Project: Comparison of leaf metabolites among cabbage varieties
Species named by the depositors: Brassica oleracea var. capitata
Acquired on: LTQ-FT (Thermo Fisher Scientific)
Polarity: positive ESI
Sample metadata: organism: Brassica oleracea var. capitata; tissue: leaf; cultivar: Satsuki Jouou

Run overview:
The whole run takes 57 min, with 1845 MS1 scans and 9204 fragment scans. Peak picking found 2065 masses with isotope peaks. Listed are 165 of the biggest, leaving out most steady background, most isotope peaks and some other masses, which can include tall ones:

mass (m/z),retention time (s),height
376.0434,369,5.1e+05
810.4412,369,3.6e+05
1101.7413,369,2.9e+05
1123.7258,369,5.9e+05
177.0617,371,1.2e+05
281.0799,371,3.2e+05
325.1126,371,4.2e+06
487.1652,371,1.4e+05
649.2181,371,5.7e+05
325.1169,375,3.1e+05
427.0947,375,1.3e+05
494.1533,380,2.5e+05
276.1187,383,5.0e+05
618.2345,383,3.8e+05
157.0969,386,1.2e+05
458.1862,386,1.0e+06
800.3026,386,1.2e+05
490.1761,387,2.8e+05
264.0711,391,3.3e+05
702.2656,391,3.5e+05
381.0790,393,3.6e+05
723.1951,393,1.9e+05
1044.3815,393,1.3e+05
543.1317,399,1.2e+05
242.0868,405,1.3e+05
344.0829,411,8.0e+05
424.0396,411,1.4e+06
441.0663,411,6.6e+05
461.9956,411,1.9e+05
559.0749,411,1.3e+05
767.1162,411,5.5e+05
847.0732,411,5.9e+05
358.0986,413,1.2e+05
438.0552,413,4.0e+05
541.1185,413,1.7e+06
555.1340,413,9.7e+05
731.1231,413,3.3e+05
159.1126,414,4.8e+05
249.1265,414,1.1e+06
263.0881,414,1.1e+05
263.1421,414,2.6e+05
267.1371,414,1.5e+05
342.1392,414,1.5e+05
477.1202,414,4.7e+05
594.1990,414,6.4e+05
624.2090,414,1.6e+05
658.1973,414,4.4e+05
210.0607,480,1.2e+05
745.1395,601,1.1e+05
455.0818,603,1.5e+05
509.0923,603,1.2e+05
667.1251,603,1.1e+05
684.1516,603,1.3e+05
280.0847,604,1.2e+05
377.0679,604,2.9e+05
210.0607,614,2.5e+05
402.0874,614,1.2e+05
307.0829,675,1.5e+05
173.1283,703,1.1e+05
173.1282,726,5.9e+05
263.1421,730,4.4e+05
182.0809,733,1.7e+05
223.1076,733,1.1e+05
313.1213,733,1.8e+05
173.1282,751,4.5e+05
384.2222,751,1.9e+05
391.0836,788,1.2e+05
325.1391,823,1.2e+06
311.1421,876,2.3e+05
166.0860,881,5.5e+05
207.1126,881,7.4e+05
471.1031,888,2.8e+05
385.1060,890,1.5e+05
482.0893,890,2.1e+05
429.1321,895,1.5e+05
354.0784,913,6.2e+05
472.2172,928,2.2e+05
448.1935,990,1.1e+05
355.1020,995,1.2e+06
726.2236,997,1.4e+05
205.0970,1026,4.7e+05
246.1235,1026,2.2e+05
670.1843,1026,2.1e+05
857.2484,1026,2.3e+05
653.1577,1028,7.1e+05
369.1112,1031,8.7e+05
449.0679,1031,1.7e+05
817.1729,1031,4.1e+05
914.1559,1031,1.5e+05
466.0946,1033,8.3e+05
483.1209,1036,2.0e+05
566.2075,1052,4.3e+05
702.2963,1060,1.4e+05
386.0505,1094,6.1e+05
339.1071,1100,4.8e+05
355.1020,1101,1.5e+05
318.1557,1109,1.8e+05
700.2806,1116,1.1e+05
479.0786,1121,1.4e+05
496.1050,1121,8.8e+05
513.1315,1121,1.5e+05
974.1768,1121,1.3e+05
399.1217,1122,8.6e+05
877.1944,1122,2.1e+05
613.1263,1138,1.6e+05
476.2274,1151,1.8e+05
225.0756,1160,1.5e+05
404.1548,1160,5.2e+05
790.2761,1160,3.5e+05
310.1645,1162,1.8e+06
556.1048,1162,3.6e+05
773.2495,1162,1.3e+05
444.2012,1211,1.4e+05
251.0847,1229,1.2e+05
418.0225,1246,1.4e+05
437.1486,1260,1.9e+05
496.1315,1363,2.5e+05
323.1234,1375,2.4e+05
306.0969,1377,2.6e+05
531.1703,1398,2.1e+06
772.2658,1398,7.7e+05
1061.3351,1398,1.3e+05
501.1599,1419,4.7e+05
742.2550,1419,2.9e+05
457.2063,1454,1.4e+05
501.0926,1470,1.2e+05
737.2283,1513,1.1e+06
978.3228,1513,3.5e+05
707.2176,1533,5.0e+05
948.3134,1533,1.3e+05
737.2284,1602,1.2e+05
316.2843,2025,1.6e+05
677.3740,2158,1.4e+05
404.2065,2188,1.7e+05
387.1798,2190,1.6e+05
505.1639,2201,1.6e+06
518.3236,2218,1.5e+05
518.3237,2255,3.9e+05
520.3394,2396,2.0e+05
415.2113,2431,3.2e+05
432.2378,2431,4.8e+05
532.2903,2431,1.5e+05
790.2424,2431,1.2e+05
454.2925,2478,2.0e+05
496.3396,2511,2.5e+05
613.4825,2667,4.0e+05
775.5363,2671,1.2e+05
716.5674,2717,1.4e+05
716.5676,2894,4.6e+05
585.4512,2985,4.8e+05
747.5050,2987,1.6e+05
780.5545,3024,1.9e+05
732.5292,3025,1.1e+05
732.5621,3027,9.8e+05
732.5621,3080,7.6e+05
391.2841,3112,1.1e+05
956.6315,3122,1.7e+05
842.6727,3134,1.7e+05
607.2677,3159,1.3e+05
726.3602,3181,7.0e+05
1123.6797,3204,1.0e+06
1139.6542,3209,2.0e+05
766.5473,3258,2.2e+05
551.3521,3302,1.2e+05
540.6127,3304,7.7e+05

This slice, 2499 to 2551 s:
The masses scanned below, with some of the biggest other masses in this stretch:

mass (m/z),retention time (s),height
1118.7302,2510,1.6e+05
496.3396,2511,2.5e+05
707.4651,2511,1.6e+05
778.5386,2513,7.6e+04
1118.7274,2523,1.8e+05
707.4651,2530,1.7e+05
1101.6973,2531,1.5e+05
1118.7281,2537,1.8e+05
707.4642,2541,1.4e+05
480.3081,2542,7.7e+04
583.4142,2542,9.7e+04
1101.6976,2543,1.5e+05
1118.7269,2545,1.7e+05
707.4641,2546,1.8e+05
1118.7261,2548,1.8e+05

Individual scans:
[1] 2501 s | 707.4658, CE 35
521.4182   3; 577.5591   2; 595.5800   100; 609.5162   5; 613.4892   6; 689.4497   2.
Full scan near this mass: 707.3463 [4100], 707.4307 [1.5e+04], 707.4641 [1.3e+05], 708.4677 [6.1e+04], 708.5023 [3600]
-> Best ion formula, uncertain: C38H69NaO8P+. Another ion of the same compound would help confirm this. Much of the strong signal is not assigned to this ion.

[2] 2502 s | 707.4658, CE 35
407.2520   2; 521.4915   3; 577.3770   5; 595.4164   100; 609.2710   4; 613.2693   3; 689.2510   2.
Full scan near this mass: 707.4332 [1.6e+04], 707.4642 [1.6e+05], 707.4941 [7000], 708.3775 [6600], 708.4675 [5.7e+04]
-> Best ion formula, uncertain: C38H69NaO8P+. Another ion of the same compound would help confirm this.

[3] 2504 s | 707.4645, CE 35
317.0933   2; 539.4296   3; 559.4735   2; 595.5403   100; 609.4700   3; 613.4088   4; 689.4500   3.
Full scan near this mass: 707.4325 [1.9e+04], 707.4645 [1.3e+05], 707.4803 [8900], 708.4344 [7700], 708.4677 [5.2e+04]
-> Best ion formula, uncertain: C38H69NaO8P+. Another ion of the same compound would help confirm this. Much of the strong signal is not assigned to this ion.

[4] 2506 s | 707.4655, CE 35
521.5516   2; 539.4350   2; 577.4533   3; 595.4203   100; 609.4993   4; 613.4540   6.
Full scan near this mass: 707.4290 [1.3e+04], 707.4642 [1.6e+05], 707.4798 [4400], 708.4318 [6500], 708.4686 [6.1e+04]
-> Best ion formula, uncertain: C38H69NaO8P+. Another ion of the same compound would help confirm this.

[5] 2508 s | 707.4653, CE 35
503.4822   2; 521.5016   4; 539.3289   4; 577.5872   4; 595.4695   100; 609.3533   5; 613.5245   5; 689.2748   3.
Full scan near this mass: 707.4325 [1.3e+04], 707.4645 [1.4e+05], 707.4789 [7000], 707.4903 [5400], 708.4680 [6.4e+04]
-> A weak lead: PA 35:3, C38H69O8P, [M+Na]+. Another ion of the same compound would help confirm this. Confidence 0.59.
Assigned peaks:
  m/z 609.3533 C31H55NaO8P+

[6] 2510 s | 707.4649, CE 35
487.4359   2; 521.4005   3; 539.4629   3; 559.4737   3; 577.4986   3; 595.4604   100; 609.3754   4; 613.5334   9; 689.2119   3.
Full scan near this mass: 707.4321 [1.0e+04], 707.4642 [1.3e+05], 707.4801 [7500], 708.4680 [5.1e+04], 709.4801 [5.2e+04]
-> A weak lead: PA 35:3, C38H69O8P, [M+Na]+. Another ion of the same compound would help confirm this. Confidence 0.51.

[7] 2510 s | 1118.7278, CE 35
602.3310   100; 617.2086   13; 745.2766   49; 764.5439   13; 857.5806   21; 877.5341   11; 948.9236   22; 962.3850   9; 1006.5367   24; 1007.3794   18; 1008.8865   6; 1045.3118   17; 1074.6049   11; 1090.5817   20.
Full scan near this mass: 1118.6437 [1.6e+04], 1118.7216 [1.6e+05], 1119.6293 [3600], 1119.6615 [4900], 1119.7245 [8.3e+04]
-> Best ion formula, uncertain: C60H96N9O11+. Another ion of the same compound would help confirm this. Much of the strong signal is not assigned to this ion.

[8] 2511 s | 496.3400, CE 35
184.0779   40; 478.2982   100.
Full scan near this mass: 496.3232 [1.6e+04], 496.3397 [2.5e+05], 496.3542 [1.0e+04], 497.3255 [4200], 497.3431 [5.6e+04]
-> Best ion formula, uncertain: C24H51NO7P+. This scan alone may not settle the call. Much of the strong signal is not assigned to this ion.

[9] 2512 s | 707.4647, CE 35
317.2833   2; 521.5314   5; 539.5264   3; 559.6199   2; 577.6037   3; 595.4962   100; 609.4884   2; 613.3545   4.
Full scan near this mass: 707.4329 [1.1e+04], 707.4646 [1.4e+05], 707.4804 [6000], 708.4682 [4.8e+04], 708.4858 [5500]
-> Best ion formula, uncertain: C38H69NaO8P+. Another ion of the same compound would help confirm this.

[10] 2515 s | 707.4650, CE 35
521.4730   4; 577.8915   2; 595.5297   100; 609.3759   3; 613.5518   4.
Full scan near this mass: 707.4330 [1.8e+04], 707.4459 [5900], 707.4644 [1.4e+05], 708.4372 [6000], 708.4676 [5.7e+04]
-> Best ion formula, uncertain: C38H69NaO8P+. Another ion of the same compound would help confirm this. Much of the strong signal is not assigned to this ion.

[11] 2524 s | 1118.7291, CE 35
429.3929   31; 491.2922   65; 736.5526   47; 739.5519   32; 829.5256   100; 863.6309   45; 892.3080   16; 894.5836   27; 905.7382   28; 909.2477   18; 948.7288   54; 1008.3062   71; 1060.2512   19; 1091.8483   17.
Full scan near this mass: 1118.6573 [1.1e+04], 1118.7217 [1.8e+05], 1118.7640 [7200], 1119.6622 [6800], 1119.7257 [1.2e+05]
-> Best ion formula, uncertain: C60H96N9O11+. Another ion of the same compound would help confirm this. Confidence 0.64.

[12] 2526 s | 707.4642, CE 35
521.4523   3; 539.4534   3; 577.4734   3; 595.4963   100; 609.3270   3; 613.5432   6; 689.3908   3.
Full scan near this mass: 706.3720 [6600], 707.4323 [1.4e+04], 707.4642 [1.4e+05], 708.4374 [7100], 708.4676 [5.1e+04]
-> Best ion formula, uncertain: C38H69NaO8P+. Another ion of the same compound would help confirm this.

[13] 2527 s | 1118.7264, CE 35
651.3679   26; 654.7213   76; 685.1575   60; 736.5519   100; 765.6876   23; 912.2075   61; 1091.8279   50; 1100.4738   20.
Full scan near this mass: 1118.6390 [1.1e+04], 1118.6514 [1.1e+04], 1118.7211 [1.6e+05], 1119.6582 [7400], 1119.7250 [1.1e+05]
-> Best ion formula, uncertain: C60H96N9O11+. Another ion of the same compound would help confirm this.

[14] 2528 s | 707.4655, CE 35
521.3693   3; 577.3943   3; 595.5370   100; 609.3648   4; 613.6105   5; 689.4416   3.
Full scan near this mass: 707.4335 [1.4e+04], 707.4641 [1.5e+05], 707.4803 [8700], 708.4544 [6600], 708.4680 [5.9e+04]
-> Best ion formula, uncertain: C38H69NaO8P+. Another ion of the same compound would help confirm this. Much of the strong signal is not assigned to this ion.

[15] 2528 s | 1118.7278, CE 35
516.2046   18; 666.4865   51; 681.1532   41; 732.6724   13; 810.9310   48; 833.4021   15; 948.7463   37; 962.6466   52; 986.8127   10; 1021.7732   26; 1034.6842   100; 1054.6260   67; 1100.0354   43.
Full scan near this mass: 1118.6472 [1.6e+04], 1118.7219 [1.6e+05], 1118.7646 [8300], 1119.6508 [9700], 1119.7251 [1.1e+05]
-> Best ion formula, uncertain: C60H96N9O11+. Another ion of the same compound would help confirm this. Confidence 0.66.
Assigned peaks:
  m/z 833.4021 C43H57N6O11+

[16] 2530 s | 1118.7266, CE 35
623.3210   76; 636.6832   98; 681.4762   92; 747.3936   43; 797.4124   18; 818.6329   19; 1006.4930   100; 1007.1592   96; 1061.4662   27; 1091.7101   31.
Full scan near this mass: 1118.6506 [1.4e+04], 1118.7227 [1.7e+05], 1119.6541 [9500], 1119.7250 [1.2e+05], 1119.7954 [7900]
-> Best ion formula, uncertain: C60H96N9O11+. Another ion of the same compound would help confirm this. Confidence 0.68.
Assigned peaks:
  m/z 636.6832 C40H86N5+
  m/z 1091.7101 C59H95N8O11+

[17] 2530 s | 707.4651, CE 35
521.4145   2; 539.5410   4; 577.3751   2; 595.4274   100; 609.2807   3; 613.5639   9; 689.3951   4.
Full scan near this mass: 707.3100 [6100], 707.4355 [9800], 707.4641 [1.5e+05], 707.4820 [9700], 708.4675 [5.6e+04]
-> A weak lead: PA 35:3, C38H69O8P, [M+Na]+. Another ion of the same compound would help confirm this. Confidence 0.66.

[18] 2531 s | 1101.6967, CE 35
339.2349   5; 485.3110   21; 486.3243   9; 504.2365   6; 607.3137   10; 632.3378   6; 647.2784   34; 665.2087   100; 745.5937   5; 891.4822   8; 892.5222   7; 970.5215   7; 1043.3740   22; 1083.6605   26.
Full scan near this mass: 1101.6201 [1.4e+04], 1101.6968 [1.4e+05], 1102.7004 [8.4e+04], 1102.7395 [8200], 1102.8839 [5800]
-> Tentatively Aureobasidin A, CCC(C)C1NC(=O)C2CCCN2C(=O)C(Cc2ccccc2)N(C)C(=O)C(Cc2ccccc2)NC(=O)C(C(C)C)N(C)C(=O)C(C(C)CC)OC(=O)C(C(C)(C)O)N(C)C(=O)C(CC(C)C)NC(=O)C(C(C)C)N(C)C1=O or a related isomer (C60H92N8O11, [M+H]+). Confidence 0.56.
Assigned peaks:
  m/z 891.4822 C47H67N6O11+
  m/z 892.5222 C47H70N7O10+

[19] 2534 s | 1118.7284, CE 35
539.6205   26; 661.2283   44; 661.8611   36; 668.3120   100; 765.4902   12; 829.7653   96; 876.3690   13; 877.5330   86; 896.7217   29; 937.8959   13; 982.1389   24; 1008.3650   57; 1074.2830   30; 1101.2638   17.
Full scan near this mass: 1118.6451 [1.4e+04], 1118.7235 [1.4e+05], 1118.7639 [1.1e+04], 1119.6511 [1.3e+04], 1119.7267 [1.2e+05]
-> Best ion formula, uncertain: C60H96N9O11+. Another ion of the same compound would help confirm this. Much of the strong signal is not assigned to this ion.

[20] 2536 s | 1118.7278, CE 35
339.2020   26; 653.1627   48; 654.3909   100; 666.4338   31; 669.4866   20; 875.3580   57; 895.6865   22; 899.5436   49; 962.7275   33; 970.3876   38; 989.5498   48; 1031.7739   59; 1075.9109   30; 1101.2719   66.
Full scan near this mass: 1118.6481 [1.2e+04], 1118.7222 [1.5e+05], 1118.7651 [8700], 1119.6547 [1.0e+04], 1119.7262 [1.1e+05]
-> Best ion formula, uncertain: C60H96N9O11+. Another ion of the same compound would help confirm this.

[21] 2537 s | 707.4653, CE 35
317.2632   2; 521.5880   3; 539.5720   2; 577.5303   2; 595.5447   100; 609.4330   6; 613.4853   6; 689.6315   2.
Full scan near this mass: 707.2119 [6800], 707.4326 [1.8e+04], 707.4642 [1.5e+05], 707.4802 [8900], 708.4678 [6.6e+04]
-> Best ion formula, uncertain: C38H69NaO8P+. Another ion of the same compound would help confirm this. Much of the strong signal is not assigned to this ion.

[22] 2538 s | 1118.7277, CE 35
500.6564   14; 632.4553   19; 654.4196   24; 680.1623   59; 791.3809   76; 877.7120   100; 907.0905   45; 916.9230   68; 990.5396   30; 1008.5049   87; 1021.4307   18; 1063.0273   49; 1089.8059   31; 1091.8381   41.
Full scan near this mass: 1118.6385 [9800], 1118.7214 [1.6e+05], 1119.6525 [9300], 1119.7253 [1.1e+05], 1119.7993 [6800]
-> Best ion formula, uncertain: C60H96N9O11+. Another ion of the same compound would help confirm this. Much of the strong signal is not assigned to this ion.

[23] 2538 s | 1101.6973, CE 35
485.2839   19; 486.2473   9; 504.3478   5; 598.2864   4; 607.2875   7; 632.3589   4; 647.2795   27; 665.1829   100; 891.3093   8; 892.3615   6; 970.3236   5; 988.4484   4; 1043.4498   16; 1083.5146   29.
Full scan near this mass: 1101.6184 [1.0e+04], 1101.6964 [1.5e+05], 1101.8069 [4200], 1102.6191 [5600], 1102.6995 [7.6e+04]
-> Best ion formula, uncertain: C60H93N8O11+. This scan alone may not settle the call. Much of the strong signal is not assigned to this ion.

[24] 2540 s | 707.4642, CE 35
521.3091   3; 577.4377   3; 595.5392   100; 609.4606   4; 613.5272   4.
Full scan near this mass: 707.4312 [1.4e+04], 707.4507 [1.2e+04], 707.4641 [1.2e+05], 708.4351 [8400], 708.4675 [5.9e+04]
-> Best ion formula, uncertain: C38H69NaO8P+. Another ion of the same compound would help confirm this. Much of the strong signal is not assigned to this ion.

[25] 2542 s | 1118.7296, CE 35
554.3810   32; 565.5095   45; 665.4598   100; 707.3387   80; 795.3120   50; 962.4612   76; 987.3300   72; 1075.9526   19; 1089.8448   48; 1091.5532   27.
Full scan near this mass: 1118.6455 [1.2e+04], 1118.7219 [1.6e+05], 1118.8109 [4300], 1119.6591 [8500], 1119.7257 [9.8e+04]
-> Best ion formula, uncertain: C60H96N9O11+. Another ion of the same compound would help confirm this. Much of the strong signal is not assigned to this ion.

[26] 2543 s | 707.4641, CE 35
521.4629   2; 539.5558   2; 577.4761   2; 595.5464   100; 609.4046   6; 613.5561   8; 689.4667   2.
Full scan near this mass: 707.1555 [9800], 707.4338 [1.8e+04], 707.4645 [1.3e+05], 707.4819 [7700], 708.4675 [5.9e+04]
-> Best ion formula, uncertain: C38H69NaO8P+. Another ion of the same compound would help confirm this. Much of the strong signal is not assigned to this ion.

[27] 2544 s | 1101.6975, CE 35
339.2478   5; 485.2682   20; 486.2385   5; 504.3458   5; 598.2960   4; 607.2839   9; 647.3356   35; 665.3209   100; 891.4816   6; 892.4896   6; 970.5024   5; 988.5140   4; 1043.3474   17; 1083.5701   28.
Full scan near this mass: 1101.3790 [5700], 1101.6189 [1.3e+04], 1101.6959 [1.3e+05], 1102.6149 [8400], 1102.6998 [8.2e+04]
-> Tentatively Aureobasidin A, CCC(C)C1NC(=O)C2CCCN2C(=O)C(Cc2ccccc2)N(C)C(=O)C(Cc2ccccc2)NC(=O)C(C(C)C)N(C)C(=O)C(C(C)CC)OC(=O)C(C(C)(C)O)N(C)C(=O)C(CC(C)C)NC(=O)C(C(C)C)N(C)C1=O or a related isomer (C60H92N8O11, [M+H]+). This scan alone may not settle the call. Confidence 0.52.
Assigned peaks:
  m/z 891.4816 C47H67N6O11+
  m/z 892.4896 C46H66N7O11+

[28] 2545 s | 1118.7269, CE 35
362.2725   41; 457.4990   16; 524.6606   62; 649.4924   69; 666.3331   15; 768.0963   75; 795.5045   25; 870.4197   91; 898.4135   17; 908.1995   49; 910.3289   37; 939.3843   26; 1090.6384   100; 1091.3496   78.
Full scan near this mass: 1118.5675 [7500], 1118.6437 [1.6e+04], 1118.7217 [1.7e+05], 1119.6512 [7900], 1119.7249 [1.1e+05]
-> Best ion formula, uncertain: C60H96N9O11+. Another ion of the same compound would help confirm this. Much of the strong signal is not assigned to this ion.

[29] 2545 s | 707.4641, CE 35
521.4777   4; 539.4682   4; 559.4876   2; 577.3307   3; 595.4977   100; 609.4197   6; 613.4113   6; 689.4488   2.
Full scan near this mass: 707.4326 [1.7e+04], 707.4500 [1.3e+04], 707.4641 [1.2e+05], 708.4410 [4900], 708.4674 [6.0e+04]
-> Best ion formula, uncertain: C38H69NaO8P+. Another ion of the same compound would help confirm this.

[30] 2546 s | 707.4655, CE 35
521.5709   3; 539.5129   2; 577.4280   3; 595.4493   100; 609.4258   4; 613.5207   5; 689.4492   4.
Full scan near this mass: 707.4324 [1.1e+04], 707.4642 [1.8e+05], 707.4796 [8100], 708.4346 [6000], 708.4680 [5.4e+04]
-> A weak lead: PA 35:3, C38H69O8P, [M+Na]+. Another ion of the same compound would help confirm this. Confidence 0.59.

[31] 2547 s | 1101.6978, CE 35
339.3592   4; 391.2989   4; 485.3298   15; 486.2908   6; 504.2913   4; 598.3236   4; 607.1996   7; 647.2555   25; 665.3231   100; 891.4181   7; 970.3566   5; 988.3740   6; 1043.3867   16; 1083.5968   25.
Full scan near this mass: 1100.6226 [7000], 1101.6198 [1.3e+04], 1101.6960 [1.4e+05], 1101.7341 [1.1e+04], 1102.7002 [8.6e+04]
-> Tentatively Aureobasidin A, CCC(C)C1NC(=O)C2CCCN2C(=O)C(Cc2ccccc2)N(C)C(=O)C(Cc2ccccc2)NC(=O)C(C(C)C)N(C)C(=O)C(C(C)CC)OC(=O)C(C(C)(C)O)N(C)C(=O)C(CC(C)C)NC(=O)C(C(C)C)N(C)C1=O or a related isomer (C60H92N8O11, [M+H]+). This scan alone may not settle the call. Confidence 0.52.
Assigned peaks:
  m/z 339.3592 C23H47O+
  m/z 607.1996 C30H31N4O10+

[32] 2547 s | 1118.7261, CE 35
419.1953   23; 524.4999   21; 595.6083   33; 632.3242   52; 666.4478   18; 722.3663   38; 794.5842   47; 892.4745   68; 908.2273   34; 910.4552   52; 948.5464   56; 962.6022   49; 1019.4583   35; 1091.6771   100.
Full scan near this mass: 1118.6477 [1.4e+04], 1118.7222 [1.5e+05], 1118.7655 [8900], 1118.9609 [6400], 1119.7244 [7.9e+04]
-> Best ion formula, uncertain: C60H96N9O11+. Another ion of the same compound would help confirm this. Confidence 0.86.
Assigned peaks:
  m/z 892.4745 C46H66N7O11+

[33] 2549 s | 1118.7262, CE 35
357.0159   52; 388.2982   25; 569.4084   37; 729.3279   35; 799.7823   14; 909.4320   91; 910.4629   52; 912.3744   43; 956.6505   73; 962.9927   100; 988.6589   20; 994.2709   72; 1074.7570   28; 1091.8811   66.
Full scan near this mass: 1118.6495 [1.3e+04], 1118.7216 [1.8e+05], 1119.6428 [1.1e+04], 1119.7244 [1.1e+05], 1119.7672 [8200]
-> Best ion formula, uncertain: C60H96N9O11+. Another ion of the same compound would help confirm this. Much of the strong signal is not assigned to this ion.

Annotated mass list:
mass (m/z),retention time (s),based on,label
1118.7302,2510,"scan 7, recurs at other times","tentatively C60H96N9O11+ (the spectrum may be mixed) (perhaps background, or a peak's tail)"
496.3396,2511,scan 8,tentatively C24H51NO7P+ (the spectrum may be mixed)
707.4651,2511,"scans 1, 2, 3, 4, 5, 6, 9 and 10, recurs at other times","tentatively PA 35:3, C38H69O8P [M+Na]+ (perhaps background, or a peak's tail)"
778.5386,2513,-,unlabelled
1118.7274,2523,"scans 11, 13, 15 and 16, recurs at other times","tentatively C60H96N9O11+ (perhaps background, or a peak's tail)"
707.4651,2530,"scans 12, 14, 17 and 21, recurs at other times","tentatively PA 35:3, C38H69O8P [M+Na]+ (perhaps background, or a peak's tail)"
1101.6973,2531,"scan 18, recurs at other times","tentatively Aureobasidin A or an isomer, C60H92N8O11 [M+H]+ (perhaps background, or a peak's tail)"
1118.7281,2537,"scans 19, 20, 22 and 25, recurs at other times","tentatively C60H96N9O11+ (the spectrum may be mixed) (perhaps background, or a peak's tail)"
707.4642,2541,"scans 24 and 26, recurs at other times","tentatively C38H69NaO8P+ (the spectrum may be mixed) (perhaps background, or a peak's tail)"
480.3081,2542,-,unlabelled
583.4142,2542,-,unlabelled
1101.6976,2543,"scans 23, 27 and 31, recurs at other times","tentatively Aureobasidin A or an isomer, C60H92N8O11 [M+H]+ (perhaps background, or a peak's tail)"
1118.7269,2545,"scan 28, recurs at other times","tentatively C60H96N9O11+ (the spectrum may be mixed) (perhaps background, or a peak's tail)"
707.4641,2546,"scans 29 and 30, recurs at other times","tentatively PA 35:3, C38H69O8P [M+Na]+ (perhaps background, or a peak's tail)"
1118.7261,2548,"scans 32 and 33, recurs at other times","tentatively C60H96N9O11+ (perhaps background, or a peak's tail)"